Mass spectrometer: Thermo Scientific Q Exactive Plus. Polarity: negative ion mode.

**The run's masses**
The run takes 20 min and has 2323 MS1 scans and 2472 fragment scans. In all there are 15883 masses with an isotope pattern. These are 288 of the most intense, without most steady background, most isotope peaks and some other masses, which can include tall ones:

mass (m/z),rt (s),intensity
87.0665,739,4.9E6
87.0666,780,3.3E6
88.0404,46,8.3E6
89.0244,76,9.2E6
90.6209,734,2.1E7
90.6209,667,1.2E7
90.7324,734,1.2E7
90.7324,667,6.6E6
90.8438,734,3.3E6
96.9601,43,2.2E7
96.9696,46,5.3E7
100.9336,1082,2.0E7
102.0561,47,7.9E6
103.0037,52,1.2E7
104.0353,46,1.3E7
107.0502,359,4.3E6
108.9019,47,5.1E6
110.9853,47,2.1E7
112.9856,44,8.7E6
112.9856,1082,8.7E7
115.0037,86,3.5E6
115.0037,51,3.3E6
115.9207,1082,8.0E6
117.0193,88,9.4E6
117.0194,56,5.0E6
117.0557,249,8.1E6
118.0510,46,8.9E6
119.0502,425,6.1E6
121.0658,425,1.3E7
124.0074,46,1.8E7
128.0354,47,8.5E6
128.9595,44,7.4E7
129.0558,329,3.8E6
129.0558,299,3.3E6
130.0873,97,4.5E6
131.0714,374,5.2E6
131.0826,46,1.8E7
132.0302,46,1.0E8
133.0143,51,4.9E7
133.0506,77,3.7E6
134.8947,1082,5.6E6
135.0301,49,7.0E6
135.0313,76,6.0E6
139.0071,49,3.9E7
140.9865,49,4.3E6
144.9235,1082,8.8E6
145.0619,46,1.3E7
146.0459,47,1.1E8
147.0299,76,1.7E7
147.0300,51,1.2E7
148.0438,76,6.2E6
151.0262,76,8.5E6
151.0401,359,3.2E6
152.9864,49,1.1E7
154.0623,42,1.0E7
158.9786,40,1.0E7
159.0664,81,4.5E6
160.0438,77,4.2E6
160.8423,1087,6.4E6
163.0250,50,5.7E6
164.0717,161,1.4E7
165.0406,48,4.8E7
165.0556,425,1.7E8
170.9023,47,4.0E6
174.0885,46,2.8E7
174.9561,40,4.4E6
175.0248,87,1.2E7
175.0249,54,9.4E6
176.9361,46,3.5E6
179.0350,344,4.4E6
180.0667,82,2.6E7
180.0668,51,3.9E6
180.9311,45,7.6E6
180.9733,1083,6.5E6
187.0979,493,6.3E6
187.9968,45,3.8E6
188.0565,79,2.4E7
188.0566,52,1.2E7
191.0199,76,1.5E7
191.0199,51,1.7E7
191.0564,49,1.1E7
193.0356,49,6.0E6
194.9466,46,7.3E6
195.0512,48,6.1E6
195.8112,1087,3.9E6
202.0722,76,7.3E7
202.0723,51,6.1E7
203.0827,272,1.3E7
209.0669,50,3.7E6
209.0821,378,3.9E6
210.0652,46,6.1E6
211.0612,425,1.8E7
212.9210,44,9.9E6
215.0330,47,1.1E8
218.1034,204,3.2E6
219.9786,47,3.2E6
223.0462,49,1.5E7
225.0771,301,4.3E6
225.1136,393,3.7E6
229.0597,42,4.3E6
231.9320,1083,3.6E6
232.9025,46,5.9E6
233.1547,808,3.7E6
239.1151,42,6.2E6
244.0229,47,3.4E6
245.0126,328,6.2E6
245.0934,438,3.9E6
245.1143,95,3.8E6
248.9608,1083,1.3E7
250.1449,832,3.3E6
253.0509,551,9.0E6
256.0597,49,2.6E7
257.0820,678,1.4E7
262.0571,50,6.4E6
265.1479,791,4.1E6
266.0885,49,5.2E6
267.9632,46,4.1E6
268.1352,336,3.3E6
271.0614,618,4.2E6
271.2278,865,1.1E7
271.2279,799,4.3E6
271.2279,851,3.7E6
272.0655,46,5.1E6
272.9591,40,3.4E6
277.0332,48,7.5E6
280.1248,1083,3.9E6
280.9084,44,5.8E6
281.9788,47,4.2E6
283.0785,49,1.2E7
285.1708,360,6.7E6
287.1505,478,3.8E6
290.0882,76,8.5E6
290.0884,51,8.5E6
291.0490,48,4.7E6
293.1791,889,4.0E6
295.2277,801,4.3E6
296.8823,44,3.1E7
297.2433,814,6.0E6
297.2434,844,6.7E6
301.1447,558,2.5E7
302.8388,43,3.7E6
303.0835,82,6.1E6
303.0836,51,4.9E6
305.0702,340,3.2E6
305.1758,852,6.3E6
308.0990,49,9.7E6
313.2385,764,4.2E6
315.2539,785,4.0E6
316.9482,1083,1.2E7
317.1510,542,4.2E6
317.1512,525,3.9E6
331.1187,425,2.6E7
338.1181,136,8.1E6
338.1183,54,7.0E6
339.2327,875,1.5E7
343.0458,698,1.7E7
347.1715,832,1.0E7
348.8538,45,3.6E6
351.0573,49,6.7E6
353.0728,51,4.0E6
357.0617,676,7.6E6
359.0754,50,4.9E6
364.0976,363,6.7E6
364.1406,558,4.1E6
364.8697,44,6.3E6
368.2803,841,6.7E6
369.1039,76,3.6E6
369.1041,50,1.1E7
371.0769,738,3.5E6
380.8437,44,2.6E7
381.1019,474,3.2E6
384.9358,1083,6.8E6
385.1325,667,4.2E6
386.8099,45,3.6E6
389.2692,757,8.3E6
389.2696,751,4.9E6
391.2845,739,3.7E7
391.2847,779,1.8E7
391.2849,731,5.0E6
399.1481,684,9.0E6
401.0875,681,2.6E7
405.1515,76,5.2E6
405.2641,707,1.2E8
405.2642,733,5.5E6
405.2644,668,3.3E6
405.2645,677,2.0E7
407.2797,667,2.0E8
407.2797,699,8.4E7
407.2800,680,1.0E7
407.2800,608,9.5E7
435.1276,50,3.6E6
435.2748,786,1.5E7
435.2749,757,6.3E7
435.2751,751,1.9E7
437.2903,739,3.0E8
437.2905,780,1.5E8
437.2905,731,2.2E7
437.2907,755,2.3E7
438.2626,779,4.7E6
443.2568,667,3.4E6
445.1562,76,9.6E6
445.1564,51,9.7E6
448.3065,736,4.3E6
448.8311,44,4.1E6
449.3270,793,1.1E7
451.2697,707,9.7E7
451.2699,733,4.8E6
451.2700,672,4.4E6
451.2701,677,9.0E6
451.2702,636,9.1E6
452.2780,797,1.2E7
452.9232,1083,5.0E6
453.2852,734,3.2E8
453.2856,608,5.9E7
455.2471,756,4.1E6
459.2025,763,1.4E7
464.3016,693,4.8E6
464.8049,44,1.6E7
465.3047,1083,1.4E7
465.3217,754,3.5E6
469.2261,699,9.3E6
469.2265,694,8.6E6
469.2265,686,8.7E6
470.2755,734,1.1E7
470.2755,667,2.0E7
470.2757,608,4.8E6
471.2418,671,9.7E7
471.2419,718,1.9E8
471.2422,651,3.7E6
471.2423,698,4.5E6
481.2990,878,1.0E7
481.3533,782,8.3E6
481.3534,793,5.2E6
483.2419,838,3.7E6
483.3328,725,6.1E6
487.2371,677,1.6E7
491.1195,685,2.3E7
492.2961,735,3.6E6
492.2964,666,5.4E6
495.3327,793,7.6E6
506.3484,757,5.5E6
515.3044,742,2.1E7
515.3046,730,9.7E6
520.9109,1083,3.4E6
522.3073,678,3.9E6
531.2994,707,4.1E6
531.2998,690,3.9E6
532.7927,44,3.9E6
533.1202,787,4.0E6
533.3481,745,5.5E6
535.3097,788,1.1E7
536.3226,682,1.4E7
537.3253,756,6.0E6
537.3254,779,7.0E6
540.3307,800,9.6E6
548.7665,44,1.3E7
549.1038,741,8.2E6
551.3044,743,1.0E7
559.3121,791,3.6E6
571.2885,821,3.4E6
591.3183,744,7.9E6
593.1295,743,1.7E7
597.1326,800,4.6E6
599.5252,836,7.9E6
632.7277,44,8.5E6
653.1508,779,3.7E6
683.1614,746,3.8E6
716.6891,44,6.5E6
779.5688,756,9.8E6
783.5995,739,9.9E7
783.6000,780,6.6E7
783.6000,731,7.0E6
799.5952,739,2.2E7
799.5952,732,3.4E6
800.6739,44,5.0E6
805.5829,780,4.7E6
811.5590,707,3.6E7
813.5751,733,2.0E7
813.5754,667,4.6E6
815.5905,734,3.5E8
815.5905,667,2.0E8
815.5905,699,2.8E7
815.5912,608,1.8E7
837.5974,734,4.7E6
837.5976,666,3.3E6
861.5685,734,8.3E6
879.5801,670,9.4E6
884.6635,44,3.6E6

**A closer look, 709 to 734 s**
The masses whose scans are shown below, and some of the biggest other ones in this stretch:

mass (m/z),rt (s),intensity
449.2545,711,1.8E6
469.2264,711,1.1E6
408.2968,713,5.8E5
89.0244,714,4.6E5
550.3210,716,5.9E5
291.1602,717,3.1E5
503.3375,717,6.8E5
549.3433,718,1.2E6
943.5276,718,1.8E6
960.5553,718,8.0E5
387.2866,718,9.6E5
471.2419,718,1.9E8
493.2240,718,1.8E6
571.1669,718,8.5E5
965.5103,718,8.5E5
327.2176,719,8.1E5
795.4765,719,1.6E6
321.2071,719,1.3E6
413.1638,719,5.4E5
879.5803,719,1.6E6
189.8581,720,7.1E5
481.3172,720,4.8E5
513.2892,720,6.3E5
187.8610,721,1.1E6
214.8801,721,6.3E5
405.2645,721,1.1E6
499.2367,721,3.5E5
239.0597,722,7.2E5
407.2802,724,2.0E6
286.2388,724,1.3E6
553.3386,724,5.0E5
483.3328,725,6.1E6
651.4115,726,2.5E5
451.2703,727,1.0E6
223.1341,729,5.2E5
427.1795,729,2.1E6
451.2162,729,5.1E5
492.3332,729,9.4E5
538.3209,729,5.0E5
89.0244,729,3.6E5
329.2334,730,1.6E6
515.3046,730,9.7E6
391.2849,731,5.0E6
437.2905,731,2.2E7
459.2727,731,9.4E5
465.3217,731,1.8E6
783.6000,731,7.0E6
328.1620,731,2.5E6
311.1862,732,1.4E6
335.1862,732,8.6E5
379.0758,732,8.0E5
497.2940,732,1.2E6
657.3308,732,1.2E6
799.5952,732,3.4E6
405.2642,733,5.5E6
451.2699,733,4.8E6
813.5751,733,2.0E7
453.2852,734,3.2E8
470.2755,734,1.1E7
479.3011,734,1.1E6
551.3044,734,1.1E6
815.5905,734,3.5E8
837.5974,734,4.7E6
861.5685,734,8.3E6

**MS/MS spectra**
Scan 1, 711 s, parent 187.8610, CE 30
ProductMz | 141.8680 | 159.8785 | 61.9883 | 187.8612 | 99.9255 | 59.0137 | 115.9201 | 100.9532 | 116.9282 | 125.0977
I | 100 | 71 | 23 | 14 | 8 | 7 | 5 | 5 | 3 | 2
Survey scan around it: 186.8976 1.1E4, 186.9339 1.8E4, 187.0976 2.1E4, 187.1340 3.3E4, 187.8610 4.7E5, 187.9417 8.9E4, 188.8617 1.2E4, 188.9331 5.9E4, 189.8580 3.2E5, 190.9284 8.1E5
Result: Reads as inorganic or metal-containing ion. Estimated probability 0.80.

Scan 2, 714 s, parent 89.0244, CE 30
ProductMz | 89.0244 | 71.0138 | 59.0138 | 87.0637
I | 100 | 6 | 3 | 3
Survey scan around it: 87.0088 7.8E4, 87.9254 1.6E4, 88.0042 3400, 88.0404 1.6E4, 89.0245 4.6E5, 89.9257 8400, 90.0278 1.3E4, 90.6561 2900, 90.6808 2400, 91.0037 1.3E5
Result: Ion C3H5O3-, likely [M-H]- of C3H6O3; structure open. Estimated probability 0.89.
Peak assignments: 89.0244 C3H5O3- precursor; 71.0138 C3H3O2-; 59.0138 C2H3O2-

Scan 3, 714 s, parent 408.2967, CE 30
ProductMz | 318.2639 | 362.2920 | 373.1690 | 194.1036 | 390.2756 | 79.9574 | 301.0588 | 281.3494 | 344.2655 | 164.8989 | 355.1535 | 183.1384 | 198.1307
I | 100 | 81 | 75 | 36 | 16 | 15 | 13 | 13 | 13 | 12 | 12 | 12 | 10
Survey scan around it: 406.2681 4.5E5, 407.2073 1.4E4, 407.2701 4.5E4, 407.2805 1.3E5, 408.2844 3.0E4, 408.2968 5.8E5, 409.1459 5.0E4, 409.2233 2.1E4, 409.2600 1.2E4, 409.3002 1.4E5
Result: Tentative composition C20H42NO7-. A better scan would help confirm this. Estimated probability 0.72.
Peak assignments: 362.2920 C19H40NO5-; 318.2639 C17H36NO4-; 194.1036 C7H16NO5-; 183.1384 C11H19O2-

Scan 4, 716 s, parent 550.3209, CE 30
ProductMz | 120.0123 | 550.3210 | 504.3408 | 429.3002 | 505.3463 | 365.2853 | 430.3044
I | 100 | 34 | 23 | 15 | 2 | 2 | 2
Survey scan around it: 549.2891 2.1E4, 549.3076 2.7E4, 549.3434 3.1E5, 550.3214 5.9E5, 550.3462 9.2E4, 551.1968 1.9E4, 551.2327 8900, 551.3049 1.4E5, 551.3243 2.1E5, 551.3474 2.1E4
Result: Ion C30H48NO6S-, likely [M-H]- of C30H49NO6S; structure open. Estimated probability 0.85.
Peak assignments: 550.3210 C30H48NO6S- precursor; 429.3002 C27H41O4-; 120.0123 C3H6NO2S-
Ranked candidates for C30H49NO6S [M-H]-: CC(CCC(SCC(N)C(=O)O)C(C)C(=O)O)C1CCC2C3C(=O)CC4CC(O)CCC4(C)C3CCC12C (in silico), p=0.08; CC(CCCC(C)C1CCC2C3C(O)CC4CC(=O)CC(SCC(N)C(=O)O)C4(C)C3CCC12C)C(=O)O (in silico), p=0.03; not listed, p=0.89

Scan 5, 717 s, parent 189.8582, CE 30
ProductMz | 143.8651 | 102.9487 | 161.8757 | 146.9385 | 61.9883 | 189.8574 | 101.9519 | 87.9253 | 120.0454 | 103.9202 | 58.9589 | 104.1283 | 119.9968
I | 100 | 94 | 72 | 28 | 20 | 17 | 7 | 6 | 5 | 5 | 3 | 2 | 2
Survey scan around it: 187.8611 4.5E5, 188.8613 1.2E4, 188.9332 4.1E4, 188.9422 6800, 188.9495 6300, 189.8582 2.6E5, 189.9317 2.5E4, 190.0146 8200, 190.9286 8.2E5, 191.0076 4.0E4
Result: Reads as inorganic or metal-containing ion. Estimated probability 0.80.

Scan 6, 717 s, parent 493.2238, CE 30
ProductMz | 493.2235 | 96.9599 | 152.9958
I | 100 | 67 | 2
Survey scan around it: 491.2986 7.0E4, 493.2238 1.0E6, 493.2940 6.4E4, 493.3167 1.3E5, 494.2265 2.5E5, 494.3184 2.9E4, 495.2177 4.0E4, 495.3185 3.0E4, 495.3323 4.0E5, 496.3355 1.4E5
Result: Tentatively Ursodeoxycholic acid 3-sulfate, CC(CCC(=O)O)C1CCC2C3C(O)CC4CC(OS(=O)(=O)O)CCC4(C)C3CCC12C or a related isomer (C24H40O7S, [M+Na-2H]-). Estimated probability 0.65. Class: Steroids and steroid derivatives. Another ion of the same compound would help confirm this.
Peak assignments: 493.2235 C24H38NaO7S- precursor; 96.9599 HO4S-

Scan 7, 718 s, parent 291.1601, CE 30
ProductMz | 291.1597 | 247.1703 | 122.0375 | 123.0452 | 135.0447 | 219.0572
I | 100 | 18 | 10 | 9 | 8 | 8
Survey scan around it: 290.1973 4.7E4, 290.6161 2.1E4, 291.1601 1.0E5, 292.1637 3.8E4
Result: Ion C17H23O4-, likely [M-H]- of C17H24O4; structure open. Estimated probability 0.82.
Peak assignments: 291.1597 C17H23O4- precursor; 247.1703 C16H23O2-; 135.0447 C8H7O2-; 123.0452 C7H7O2-; 122.0375 C7H6O2-•
Ranked candidates for C17H24O4 [M-H]-: O=C(O)CCCCCCC=CCCc1cc(O)cc(O)c1 (in silico), p=0.09; Cc1cc(O)cc2c1OC(C)(CCCC(C)C(=O)O)CC2, p=0.04; not listed, p=0.87

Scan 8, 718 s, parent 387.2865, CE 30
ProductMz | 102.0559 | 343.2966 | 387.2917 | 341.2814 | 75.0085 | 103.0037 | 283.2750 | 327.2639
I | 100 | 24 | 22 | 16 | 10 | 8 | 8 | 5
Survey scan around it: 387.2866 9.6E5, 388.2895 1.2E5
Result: Tentative composition C20H39N2O5-. Estimated probability 0.66.
Peak assignments: 343.2966 C19H39N2O3-; 341.2814 C19H37N2O3-; 327.2639 C18H35N2O3-; 283.2750 C17H35N2O-; 103.0037 C3H3O4-; 102.0559 C4H8NO2-; 75.0085 C2H3O3-

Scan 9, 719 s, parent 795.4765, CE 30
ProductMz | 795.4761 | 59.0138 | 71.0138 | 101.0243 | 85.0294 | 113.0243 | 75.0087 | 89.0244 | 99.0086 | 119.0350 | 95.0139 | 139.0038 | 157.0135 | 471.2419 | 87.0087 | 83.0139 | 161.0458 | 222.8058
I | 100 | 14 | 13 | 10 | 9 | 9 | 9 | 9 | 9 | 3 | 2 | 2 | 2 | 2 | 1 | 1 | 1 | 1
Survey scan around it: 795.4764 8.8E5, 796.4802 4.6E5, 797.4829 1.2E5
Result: Unknown.

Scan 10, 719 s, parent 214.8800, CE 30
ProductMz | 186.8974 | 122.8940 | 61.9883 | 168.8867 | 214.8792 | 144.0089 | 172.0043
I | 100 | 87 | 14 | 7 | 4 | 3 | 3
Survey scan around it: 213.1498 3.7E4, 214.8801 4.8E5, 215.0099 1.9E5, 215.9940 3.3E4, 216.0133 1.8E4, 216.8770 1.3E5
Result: Reads as inorganic or metal-containing ion. Estimated probability 0.80.

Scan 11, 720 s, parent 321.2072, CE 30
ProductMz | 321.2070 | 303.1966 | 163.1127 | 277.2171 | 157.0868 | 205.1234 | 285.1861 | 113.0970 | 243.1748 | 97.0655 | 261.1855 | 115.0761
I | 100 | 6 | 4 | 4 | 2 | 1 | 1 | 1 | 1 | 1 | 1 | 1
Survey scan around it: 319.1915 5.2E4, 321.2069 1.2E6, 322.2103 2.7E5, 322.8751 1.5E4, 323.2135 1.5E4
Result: Ion formula C19H29O4-; adduct and structure open. Estimated probability 1.00.
Peak assignments: 321.2070 C19H29O4- precursor; 303.1966 C19H27O3-; 285.1861 C19H25O2-; 277.2171 C18H29O2-; 261.1855 C17H25O2-; 243.1748 C17H23O-; 205.1234 C13H17O2-; 163.1127 C11H15O-; 157.0868 C8H13O3-; 115.0761 C6H11O2-; 113.0970 C7H13O-; 97.0655 C6H9O-

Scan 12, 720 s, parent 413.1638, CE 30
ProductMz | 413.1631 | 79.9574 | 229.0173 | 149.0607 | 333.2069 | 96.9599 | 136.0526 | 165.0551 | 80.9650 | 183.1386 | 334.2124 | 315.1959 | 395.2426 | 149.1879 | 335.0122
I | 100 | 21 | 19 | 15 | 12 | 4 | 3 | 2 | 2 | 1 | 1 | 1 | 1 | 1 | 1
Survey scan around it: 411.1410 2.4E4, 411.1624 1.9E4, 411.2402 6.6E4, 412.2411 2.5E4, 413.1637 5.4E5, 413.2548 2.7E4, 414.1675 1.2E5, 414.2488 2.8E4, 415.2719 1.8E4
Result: Ion C20H29O7S-, likely [M-H]- of C20H30O7S; structure open. Estimated probability 0.94.
Peak assignments: 413.1631 C20H29O7S- precursor; 333.2069 C20H29O4-; 315.1959 C20H27O3-; 229.0173 C9H9O5S-; 183.1386 C11H19O2-; 165.0551 C9H9O3-; 149.0607 C9H9O2-; 136.0526 C8H8O2-•; 96.9599 HO4S-; 80.9650 HO3S-

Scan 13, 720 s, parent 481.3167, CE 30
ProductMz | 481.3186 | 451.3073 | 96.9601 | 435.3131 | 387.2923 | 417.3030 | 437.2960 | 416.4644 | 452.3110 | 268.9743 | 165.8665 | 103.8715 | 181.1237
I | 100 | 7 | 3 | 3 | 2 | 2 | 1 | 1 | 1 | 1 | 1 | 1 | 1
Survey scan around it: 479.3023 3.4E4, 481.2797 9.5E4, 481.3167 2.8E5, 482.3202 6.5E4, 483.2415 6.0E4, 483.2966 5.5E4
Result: Tentative composition C27H45O7-. A better scan would help confirm this.

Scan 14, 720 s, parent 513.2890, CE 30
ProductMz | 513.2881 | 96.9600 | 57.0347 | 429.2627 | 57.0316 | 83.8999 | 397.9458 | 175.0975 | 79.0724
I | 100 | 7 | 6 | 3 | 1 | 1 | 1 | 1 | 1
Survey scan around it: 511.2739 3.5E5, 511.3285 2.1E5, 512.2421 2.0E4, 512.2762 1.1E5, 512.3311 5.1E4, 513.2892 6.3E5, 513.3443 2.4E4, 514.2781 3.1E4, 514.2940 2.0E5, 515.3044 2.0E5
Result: Ion C27H45O7S-, likely [M-H]- of C27H46O7S; structure open. Estimated probability 0.89. Class: Steroids and steroid derivatives. A better scan would help confirm this.
Peak assignments: 513.2881 C27H45O7S- precursor; 429.2627 C26H37O5-; 175.0975 C8H15O4-; 96.9600 HO4S-; 57.0347 C3H5O-
Ranked candidates for C27H46O7S [M-H]-: eurysterol A sulfonic acid, CC(C)CCCC(C)C1CCC2C1(C)CCC1C23CC(O)C2(O)CC(OS(=O)(=O)O)CCC12CO3, p=0.15; CC(C)CCCC(C)C1CCC2C3=CC(OS(=O)(=O)O)C4(O)CC(O)CCC4(C)C3(O)CCC21C, p=0.09; CC(C)CC(O)CC(C)C1CCC2C3CC4OC45C(O)C(OS(=O)(=O)O)CCC5(C)C3CCC12C, p=0.04; CC(CC=CC(C)C1CCC2C1(C)CCC1C3(C)CCC(O)CC3CC(O)C12O)COS(=O)(=O)O, p=0.03; not listed, p=0.69

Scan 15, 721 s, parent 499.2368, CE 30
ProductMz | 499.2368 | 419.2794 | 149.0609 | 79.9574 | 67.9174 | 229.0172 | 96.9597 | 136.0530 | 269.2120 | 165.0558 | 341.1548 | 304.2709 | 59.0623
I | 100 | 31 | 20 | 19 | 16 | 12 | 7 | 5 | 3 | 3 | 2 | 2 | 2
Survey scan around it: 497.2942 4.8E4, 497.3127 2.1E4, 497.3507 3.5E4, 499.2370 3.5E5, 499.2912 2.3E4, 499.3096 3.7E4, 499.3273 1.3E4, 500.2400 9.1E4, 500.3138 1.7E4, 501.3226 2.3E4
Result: Ion C25H39O8S-, likely [M-H]- of C25H40O8S; structure open. Estimated probability 0.98.
Peak assignments: 499.2368 C25H39O8S- precursor; 419.2794 C25H39O5-; 269.2120 C16H29O3-; 229.0172 C9H9O5S-; 165.0558 C9H9O3-; 149.0609 C9H9O2-; 136.0530 C8H8O2-•; 96.9597 HO4S-

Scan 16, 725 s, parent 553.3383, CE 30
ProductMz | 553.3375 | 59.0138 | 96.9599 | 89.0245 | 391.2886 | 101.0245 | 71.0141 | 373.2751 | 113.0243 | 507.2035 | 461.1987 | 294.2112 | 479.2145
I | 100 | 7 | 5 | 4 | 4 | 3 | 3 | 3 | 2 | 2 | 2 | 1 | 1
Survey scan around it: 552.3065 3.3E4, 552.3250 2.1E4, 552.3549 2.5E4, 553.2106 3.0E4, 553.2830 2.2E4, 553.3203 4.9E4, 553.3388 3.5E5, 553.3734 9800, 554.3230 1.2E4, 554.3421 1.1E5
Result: Ion C30H49O9-, likely [M-H]- of C30H50O9; structure open. Estimated probability 0.97.
Peak assignments: 553.3375 C30H49O9- precursor; 373.2751 C24H37O3-; 113.0243 C5H5O3-; 101.0245 C4H5O3-; 89.0245 C3H5O3-; 71.0141 C3H3O2-; 59.0138 C2H3O2-
Ranked candidates for C30H50O9 [M-H]-: CC(CCC(=O)O)C1CCC2C3CC(OC4OC(CO)C(O)C(O)C4O)C4CC(O)CCC4(C)C3CCC12C, p=0.13; CC(CCC(=O)O)C1CCC2C3CCC4CC(OC5OC(CO)C(O)C(O)C5O)CCC4(C)C3CC(O)C12C, p=0.11; chenodeoxycholic acid-3-O-glucoside, CC(CCC(=O)O)C1CCC2C3C(O)CC4CC(OC5OC(CO)C(O)C(O)C5O)CCC4(C)C3CCC12C, p=0.05; not listed, p=0.71

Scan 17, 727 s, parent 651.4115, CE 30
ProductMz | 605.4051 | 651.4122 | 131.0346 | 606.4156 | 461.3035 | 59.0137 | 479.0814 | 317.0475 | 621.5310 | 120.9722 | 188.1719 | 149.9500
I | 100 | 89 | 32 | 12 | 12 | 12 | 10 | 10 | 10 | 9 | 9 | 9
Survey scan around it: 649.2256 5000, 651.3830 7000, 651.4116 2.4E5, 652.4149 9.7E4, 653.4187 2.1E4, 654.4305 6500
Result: Ion formula C36H59O10-; adduct and structure open. Estimated probability 1.00. Class: Prenol lipids.
Peak assignments: 651.4122 C36H59O10- precursor; 606.4156 C35H58O8-•; 605.4051 C35H57O8-; 131.0346 C5H7O4-; 59.0137 C2H3O2-

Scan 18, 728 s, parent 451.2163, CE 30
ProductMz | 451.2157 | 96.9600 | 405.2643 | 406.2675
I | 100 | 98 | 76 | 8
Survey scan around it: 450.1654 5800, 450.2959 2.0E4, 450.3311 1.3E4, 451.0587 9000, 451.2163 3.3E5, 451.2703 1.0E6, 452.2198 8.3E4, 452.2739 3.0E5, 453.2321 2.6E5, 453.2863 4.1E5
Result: Ion C24H35O6S-, likely [M-H]- of C24H36O6S; structure open. Estimated probability 0.92. Class: Steroids and steroid derivatives.
Peak assignments: 451.2157 C24H35O6S- precursor; 96.9600 HO4S-

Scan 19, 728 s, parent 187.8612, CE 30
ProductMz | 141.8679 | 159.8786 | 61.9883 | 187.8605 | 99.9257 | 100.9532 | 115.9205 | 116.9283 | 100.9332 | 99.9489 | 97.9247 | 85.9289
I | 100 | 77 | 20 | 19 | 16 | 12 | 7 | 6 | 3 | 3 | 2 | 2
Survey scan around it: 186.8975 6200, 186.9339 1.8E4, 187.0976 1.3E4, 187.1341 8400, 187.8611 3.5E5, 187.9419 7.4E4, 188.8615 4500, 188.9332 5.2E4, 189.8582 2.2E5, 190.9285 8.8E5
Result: Reads as inorganic or metal-containing ion. Estimated probability 0.80.

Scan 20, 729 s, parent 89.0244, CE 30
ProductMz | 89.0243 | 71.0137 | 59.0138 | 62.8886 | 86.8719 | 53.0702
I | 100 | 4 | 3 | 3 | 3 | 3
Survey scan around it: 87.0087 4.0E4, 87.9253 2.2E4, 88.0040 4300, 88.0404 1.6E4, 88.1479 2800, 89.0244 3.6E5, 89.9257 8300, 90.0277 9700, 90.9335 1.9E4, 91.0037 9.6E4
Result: Tentatively Glyceraldehyde, O=CC(O)CO or a related isomer (C3H6O3, [M-H]-).

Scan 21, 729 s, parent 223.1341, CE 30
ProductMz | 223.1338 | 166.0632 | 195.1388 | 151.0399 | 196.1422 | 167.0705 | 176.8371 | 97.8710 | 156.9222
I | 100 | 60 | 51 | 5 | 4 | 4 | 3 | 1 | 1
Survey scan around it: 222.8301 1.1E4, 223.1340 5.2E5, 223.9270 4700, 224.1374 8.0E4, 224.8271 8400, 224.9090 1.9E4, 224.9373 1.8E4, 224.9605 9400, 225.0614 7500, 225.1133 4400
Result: Ion C13H19O3-, likely [M-H]- of C13H20O3; structure open. Estimated probability 0.99.
Peak assignments: 223.1338 C13H19O3- precursor; 195.1388 C12H19O2-; 167.0705 C9H11O3-; 166.0632 C9H10O3-•; 151.0399 C8H7O3-

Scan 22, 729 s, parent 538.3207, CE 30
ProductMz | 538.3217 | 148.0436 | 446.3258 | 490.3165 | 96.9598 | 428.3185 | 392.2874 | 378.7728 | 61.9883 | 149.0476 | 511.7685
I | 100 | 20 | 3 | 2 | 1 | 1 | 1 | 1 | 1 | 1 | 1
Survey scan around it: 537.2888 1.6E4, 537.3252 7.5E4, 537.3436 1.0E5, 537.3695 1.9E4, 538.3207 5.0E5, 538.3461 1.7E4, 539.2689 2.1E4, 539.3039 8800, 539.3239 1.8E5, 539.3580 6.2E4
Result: Met-CA, C29H49NO6S, [M-H]-, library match (level 2). SMILES CSCCC(NC(=O)CCC(C)C1CCC2C3C(O)CC4CC(O)CCC4(C)C3CC(O)C12C)C(=O)O.
Peak assignments: 538.3217 C29H48NO6S- precursor; 490.3165 C28H44NO6-; 446.3258 C27H44NO4-; 148.0436 C5H10NO2S-

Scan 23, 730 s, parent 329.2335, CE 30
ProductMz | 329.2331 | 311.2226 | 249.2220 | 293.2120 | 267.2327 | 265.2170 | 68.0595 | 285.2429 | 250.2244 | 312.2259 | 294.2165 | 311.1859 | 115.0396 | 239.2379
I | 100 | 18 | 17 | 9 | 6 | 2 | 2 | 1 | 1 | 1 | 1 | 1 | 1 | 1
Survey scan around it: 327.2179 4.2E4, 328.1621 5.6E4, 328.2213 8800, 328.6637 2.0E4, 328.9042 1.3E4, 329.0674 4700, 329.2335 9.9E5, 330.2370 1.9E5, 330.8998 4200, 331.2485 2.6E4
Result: Ion C18H33O5-, likely [M-H]- of C18H34O5; structure open. Estimated probability 0.98. Class: Fatty Acyls.
Peak assignments: 329.2331 C18H33O5- precursor; 311.2226 C18H31O4-; 293.2120 C18H29O3-; 285.2429 C17H33O3-; 267.2327 C17H31O2-; 265.2170 C17H29O2-; 249.2220 C17H29O-

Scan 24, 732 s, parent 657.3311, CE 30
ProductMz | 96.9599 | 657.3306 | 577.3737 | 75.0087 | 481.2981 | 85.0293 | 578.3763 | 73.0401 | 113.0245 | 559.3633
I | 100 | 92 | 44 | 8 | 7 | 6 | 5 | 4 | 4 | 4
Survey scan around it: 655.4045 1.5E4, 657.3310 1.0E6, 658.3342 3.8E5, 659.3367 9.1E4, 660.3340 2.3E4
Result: Ion C33H53O11S-, likely [M-H]- of C33H54O11S; structure open. Estimated probability 0.97.
Peak assignments: 657.3306 C33H53O11S- precursor; 577.3737 C33H53O8-; 481.2981 C27H45O5S-; 113.0245 C5H5O3-; 96.9599 HO4S-; 85.0293 C4H5O2-; 75.0087 C2H3O3-
Ranked candidates for C33H54O11S [M-H]-: CC(C)CCCC(C)C1CCC2C3CC(OS(=O)(=O)O)C4CC(OC5OC(C(=O)O)C(O)C(O)C5O)CCC4(C)C3=CCC12C (in silico), p=0.13; CC(C)C(CCC(C)C1CCC2C3CC=C4CC(OS(=O)(=O)O)CCC4(C)C3CCC12C)OC1OC(C(=O)O)C(O)C(O)C1O, p=0.11; not listed, p=0.76

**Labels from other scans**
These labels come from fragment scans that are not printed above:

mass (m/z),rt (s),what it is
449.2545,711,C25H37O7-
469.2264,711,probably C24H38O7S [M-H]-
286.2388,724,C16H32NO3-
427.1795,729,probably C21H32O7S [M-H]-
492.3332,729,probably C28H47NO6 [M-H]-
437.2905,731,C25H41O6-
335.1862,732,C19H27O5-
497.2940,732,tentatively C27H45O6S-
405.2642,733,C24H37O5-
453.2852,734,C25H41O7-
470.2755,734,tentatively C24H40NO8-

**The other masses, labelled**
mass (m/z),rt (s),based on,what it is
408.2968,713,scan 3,tentatively C20H42NO7-
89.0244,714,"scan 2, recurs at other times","probably C3H6O3 [M-H]- (perhaps background, or a peak's tail)"
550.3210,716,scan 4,probably C30H49NO6S [M-H]-
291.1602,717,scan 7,probably C17H24O4 [M-H]-
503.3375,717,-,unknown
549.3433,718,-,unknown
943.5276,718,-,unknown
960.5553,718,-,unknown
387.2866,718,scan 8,tentatively C20H39N2O5-
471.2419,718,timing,probably [M-H]- of the molecule that gives 493.2240 (tentatively Ursodeoxycholic acid 3-sulfate or an isomer)
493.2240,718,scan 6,"tentatively Ursodeoxycholic acid 3-sulfate or an isomer, C24H40O7S [M+Na-2H]-"
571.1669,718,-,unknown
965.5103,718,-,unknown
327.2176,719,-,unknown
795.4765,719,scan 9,unknown
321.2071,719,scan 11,C19H29O4-
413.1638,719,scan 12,probably C20H30O7S [M-H]-
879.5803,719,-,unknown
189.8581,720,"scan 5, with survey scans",probably an isotope peak of 187.8610
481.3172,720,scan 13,tentatively C27H45O7-
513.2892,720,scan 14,probably C27H46O7S [M-H]-
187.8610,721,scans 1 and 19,probably an inorganic or metal-containing ion
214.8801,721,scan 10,probably an inorganic or metal-containing ion
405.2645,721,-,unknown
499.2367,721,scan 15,probably C25H40O8S [M-H]-
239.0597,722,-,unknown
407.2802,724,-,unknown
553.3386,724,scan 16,probably C30H50O9 [M-H]-
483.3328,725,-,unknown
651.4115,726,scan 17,C36H59O10-
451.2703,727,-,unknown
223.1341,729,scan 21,probably C13H20O3 [M-H]-
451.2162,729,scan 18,probably C24H36O6S [M-H]-
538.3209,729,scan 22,"putatively Met-CA, C29H49NO6S [M-H]-"
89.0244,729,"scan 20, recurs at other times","tentatively Glyceraldehyde or an isomer, C3H6O3 [M-H]- (perhaps background, or a peak's tail)"
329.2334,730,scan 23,probably C18H34O5 [M-H]-
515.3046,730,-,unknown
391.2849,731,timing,probably [M-H]- of the molecule that gives 437.2905 (C24H40O4)
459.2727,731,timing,probably [M-H+HCOONa]- of the molecule that gives 437.2905 (C24H40O4)
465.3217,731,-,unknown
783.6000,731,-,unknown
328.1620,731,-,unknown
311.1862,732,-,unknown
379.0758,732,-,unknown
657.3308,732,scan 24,probably C33H54O11S [M-H]-
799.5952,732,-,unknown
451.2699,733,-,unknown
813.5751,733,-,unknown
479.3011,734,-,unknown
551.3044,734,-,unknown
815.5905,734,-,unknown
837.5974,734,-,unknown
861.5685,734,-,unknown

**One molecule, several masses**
- At 718 s, 2 masses probably come from one molecule, tentatively Ursodeoxycholic acid 3-sulfate or an isomer (C24H40O7S): 493.2240 [M+Na-2H]- and 471.2419 [M-H]-.
- At 731 s, 3 masses probably come from one molecule, C24H40O4: 437.2905 [M+HCOO]-, 391.2849 [M-H]- and 459.2727 [M-H+HCOONa]-.